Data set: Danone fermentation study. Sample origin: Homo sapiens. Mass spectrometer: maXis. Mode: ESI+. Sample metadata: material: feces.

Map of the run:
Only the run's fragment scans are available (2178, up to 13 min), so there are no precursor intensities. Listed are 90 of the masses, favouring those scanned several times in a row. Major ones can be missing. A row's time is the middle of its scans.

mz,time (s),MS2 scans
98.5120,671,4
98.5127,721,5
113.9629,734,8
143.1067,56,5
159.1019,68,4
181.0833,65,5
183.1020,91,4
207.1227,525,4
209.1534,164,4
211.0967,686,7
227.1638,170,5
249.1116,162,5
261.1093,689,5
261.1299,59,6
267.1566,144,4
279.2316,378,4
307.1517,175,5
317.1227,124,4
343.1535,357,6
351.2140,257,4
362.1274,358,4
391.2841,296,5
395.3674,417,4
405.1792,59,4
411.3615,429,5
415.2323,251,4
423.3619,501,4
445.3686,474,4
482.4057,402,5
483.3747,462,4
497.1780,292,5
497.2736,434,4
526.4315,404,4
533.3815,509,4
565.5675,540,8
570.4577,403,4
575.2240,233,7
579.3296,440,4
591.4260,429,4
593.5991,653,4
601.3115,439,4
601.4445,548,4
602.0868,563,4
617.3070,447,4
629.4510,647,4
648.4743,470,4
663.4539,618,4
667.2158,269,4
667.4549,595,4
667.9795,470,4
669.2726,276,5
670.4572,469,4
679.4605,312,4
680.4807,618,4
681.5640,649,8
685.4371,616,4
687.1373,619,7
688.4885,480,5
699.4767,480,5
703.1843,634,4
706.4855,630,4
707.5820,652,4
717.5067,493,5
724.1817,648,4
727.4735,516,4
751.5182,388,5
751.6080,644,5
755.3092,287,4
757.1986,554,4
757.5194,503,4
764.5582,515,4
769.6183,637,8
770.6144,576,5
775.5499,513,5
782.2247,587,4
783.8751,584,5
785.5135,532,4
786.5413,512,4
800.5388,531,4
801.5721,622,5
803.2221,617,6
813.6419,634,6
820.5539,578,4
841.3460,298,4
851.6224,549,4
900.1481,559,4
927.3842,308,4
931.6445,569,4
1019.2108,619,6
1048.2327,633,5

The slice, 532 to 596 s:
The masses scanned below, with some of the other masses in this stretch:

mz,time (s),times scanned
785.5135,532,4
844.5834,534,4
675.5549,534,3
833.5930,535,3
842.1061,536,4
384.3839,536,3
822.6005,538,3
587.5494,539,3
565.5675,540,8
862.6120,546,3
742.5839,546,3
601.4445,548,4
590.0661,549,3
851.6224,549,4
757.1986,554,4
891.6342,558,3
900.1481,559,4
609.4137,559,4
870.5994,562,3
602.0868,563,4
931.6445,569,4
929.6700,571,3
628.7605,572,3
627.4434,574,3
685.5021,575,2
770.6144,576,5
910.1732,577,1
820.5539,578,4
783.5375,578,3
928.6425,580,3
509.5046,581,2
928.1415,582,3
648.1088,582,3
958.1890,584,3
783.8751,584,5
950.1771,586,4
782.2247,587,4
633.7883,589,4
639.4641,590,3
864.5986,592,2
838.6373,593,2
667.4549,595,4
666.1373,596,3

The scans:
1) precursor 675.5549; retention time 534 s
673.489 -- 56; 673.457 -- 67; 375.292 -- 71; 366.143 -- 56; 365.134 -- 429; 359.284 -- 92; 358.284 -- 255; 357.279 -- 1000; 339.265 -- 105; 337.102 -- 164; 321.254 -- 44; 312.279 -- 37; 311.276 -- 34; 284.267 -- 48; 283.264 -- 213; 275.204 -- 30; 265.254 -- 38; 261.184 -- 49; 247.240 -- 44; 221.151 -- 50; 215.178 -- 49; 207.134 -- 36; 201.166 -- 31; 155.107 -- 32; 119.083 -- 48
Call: Tentative composition C42H75O6+. (p = 0.68).
Assigned peaks: m/z 215.178 C16H23+ | m/z 247.240 C18H31+ | m/z 261.184 C17H25O2+ | m/z 283.264 C18H35O2+ | m/z 357.279 C24H37O2+
Possible structures for C42H74O6 [M+H]+ (probability): CCCCCCC(O)CCCCCCCCCCC(=O)OC1CCC2(C)C(CCC3C2CC(O)C2(C)C(C(C)CCC(=O)O)CCC32)C1 (in silico) 0.07 | CCCCCCC(O)CCCCCCCCCCC(=O)OC1CCC2(C)C(C1)CC(O)C1C2CCC2(C)C(C(C)CCC(=O)O)CCC12 (in silico) 0.04 | other 0.89

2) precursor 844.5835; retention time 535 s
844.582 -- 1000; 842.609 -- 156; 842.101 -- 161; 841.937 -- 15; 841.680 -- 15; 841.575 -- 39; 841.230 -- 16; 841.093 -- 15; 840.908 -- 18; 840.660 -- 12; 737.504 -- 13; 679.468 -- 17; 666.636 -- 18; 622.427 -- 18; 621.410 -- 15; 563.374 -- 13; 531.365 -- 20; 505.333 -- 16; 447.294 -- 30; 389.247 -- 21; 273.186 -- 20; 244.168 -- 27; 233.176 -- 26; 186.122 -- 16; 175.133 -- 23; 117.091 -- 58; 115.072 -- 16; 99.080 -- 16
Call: By mass alone: 99.080 C6H11O+. No formula scored well. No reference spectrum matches.

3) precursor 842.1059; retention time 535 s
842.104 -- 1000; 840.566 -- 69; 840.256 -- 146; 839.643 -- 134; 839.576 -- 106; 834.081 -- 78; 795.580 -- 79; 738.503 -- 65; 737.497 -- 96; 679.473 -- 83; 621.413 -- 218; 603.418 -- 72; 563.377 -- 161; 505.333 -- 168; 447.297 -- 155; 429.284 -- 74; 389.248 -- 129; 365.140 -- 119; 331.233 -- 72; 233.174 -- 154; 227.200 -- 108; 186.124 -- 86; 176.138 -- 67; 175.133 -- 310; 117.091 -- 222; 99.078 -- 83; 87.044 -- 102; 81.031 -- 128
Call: By mass alone: 117.091 C6H13O2+, 87.044 C4H7O2+. No formula scored well. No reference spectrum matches.

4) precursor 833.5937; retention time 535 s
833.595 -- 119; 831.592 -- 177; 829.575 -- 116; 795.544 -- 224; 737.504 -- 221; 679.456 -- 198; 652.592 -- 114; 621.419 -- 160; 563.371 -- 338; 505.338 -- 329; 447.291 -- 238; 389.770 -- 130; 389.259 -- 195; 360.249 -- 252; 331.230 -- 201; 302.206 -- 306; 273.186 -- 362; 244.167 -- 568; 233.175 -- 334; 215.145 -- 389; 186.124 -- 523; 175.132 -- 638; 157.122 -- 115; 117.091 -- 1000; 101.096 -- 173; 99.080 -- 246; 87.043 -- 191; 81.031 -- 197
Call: By mass alone: 117.091 C6H13O2+, 87.043 C4H7O2+. No formula scored well. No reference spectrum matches.

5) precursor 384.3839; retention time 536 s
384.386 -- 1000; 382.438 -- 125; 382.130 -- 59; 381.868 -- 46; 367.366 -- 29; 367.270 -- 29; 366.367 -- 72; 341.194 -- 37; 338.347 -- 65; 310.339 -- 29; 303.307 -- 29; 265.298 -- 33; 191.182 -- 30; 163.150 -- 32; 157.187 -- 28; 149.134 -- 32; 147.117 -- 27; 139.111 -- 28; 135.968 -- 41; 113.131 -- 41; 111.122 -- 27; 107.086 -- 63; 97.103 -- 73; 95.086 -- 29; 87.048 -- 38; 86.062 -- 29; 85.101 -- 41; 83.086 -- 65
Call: By mass alone: 147.117 C11H15+, 107.086 C8H11+, 95.086 C7H11+, 85.101 C6H13+. No formula scored well. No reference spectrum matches.

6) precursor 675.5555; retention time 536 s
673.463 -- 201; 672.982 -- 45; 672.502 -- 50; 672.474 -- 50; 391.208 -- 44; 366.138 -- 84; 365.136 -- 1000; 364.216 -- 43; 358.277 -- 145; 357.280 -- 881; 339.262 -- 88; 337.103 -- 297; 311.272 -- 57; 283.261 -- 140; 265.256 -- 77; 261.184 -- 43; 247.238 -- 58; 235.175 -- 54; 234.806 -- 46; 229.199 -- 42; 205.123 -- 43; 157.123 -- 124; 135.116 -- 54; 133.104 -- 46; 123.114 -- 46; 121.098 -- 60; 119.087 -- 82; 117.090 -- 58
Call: Tentative composition C42H75O6+. This scan alone may not settle the call.

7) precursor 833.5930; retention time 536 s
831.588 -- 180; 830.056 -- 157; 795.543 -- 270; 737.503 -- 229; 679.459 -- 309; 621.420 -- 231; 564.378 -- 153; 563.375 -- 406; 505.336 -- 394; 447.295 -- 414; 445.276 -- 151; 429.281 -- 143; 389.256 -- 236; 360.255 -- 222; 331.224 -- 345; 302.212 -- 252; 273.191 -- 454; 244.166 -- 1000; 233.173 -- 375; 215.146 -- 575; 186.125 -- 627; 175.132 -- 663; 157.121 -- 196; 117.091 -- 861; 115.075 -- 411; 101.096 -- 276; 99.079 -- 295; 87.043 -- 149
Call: By mass alone: 117.091 C6H13O2+, 101.096 C6H13O+, 87.043 C4H7O2+. No formula scored well. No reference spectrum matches.

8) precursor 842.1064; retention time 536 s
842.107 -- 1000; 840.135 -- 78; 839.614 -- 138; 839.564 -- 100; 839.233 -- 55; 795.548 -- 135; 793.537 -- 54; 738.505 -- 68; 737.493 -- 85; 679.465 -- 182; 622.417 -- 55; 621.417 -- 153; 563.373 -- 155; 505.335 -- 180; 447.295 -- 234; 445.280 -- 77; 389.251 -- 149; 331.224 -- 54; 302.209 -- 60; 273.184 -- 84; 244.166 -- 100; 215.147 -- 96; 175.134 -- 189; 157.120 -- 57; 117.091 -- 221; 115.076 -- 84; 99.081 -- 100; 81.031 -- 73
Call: By mass alone: 117.091 C6H13O2+, 115.076 C6H11O2+, 99.081 C6H11O+. No formula scored well. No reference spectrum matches.

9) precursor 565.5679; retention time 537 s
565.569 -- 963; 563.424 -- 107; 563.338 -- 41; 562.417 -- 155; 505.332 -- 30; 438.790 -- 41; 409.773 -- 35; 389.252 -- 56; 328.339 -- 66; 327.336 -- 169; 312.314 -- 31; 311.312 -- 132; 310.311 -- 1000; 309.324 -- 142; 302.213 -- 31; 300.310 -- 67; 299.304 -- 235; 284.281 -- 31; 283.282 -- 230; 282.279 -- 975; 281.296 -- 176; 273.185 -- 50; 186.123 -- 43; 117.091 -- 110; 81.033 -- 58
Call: [M+H]+ of C36H72N2O2; probably N-[2-(hexadecanoylamino)ethyl]octadecanamide, CCCCCCCCCCCCCCCCCC(=O)NCCNC(=O)CCCCCCCCCCCCCCC or a near isomer. (p = 0.71).
Assigned peaks: m/z 81.033 C5H5O+ | m/z 117.091 C6H13O2+ | m/z 281.296 C18H37N2+ | m/z 282.279 C18H36NO+ | m/z 299.304 C18H39N2O+ | m/z 310.311 C20H40NO+ | m/z 327.336 C20H43N2O+ | m/z 565.569 C36H73N2O2+ precursor

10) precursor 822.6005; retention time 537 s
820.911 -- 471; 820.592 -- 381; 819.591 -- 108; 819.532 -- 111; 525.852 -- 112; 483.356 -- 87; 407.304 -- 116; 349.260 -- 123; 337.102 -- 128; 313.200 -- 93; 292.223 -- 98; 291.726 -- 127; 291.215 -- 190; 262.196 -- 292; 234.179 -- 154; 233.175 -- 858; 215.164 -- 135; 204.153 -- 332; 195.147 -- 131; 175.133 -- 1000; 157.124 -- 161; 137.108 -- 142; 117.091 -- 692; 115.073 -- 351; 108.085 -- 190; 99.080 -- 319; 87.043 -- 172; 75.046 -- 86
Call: By mass alone: 137.108 C8H13N2+, 117.091 C6H13O2+. No formula scored well. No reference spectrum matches.

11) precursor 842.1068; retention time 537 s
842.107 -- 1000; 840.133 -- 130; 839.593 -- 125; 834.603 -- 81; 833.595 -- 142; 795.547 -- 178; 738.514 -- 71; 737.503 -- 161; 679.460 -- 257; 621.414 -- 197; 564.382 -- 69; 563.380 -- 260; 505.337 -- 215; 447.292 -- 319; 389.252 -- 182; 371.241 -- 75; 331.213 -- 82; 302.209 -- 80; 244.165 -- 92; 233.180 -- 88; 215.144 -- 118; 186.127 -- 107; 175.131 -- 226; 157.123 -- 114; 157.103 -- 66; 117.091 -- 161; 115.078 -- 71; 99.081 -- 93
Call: By mass alone: 157.123 C9H17O2+, 117.091 C6H13O2+, 99.081 C6H11O+. No formula scored well. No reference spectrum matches.

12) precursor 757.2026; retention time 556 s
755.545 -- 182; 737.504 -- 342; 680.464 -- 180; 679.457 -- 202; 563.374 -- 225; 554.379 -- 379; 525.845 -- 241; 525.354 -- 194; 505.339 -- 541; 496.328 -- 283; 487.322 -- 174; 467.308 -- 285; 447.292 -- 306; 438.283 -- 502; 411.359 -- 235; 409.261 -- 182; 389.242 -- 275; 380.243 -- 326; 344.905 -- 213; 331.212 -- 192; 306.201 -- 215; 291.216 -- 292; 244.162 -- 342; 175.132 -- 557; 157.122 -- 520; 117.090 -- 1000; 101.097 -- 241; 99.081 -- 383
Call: By mass alone: 101.097 C6H13O+, 99.081 C6H11O+. No formula scored well. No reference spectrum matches.

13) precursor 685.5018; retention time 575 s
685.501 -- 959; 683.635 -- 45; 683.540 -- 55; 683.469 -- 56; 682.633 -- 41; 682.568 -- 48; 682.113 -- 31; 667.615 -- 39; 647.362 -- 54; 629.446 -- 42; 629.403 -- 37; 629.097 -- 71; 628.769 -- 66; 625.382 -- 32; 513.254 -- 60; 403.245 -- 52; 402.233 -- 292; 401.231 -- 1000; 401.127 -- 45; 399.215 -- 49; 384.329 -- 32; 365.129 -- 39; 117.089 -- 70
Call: Tentative composition C40H70NaO7+. (p = 0.58).
Assigned peaks: m/z 399.215 C22H32NaO5+ | m/z 401.231 C22H34NaO5+ | m/z 685.501 C40H70NaO7+ precursor

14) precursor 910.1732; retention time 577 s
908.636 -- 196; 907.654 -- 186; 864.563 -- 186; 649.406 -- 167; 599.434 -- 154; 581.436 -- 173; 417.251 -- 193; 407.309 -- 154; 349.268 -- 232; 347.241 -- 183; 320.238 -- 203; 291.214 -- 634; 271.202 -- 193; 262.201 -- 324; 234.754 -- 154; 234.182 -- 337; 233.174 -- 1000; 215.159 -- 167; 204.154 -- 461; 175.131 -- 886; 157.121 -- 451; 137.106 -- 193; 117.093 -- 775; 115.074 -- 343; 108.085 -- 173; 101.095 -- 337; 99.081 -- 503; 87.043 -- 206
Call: By mass alone: 99.081 C6H11O+, 87.043 C4H7O2+. No formula scored well. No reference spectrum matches.

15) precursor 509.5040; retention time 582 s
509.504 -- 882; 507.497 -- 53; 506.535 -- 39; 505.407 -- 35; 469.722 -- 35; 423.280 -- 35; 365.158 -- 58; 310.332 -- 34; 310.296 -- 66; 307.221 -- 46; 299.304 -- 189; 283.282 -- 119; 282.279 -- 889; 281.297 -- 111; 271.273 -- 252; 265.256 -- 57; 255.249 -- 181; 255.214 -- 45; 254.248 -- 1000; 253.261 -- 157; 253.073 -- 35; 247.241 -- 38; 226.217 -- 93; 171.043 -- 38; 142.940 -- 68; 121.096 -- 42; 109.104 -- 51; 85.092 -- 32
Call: Likely formula C32H64N2O2 ([M+H]+, ion C32H65N2O2+). (p = 0.91). Class: Fatty Acyls.
Assigned peaks: m/z 121.096 C4H13N2O2+ | m/z 226.217 C14H28NO+ | m/z 254.248 C16H32NO+ | m/z 271.273 C16H35N2O+ | m/z 282.279 C18H36NO+ | m/z 299.304 C18H39N2O+ | m/z 509.504 C32H65N2O2+ precursor
Possible structures for C32H64N2O2 [M+H]+ (probability): N-[2-(tetradecanoylamino)ethyl]hexadecanamide, CCCCCCCCCCCCCCCC(=O)NCCNC(=O)CCCCCCCCCCCCC 0.50 | other 0.50

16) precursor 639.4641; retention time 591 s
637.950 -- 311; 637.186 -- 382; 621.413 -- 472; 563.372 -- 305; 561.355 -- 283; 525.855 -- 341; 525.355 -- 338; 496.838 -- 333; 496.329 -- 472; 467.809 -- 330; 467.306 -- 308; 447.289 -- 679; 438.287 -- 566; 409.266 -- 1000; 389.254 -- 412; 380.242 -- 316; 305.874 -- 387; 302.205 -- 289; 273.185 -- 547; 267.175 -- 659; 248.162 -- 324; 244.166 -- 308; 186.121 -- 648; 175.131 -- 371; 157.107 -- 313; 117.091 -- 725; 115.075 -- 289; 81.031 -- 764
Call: By mass alone: 117.091 C6H13O2+. No formula scored well. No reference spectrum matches.

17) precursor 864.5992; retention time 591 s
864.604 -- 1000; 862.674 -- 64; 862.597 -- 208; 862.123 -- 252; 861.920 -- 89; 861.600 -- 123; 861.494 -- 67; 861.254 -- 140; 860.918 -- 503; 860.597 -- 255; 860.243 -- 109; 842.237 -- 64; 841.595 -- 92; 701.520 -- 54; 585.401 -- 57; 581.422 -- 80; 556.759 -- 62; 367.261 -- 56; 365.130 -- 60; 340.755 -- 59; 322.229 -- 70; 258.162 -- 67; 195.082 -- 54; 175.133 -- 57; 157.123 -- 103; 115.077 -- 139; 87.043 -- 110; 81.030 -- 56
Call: By mass alone: 157.123 C9H17O2+, 87.043 C4H7O2+. No formula scored well. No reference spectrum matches.

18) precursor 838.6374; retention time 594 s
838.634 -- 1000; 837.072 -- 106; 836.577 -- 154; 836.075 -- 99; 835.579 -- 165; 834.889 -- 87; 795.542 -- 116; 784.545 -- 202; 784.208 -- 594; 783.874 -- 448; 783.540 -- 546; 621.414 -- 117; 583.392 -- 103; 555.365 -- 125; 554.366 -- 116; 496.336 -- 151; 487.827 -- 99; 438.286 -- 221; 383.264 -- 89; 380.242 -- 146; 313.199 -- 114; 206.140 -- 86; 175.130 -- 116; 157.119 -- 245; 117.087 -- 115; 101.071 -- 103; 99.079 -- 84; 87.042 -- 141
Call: Tentative composition C46H89NNaO10+. Another ion of the same compound would help confirm this. Much of the strong signal is not assigned to this ion.

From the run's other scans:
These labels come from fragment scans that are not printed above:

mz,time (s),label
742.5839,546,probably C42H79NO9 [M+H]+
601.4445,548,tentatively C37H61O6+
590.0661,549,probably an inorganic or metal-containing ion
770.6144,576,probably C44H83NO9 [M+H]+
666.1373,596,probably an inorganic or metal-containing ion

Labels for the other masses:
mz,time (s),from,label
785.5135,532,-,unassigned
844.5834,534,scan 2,unassigned
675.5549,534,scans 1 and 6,tentatively C42H75O6+
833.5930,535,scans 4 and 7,unassigned
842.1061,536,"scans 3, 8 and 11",unassigned
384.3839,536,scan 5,unassigned
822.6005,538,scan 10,unassigned
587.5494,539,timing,"probably [M+Na]+ of the molecule that gives 565.5675 (likely N-[2-(hexadecanoylamino)ethyl]octadecanamide or an isomer), usually a lab contaminant"
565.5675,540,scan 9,"likely N-[2-(hexadecanoylamino)ethyl]octadecanamide or an isomer, C36H72N2O2 [M+H]+, usually a lab contaminant"
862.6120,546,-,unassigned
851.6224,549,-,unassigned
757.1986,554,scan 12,unassigned
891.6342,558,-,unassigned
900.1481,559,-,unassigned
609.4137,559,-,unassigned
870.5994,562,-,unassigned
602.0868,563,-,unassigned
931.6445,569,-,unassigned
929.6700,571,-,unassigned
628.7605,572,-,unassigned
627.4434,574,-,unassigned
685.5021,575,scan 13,tentatively C40H70NaO7+
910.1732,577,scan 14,unassigned
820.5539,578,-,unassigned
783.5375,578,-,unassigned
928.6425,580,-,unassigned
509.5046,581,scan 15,probably C32H64N2O2 [M+H]+
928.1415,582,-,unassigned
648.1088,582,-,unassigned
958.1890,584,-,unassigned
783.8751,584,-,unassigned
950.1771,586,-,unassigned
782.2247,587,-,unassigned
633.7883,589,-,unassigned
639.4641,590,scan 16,unassigned
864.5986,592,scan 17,unassigned
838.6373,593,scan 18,tentatively C46H89NNaO10+ (the spectrum may be mixed)
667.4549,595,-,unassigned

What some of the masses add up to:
- At 540 s, 2 masses probably come from one molecule, likely N-[2-(hexadecanoylamino)ethyl]octadecanamide or an isomer (C36H72N2O2), usually a lab contaminant: 565.5675 [M+H]+ and 587.5494 [M+Na]+.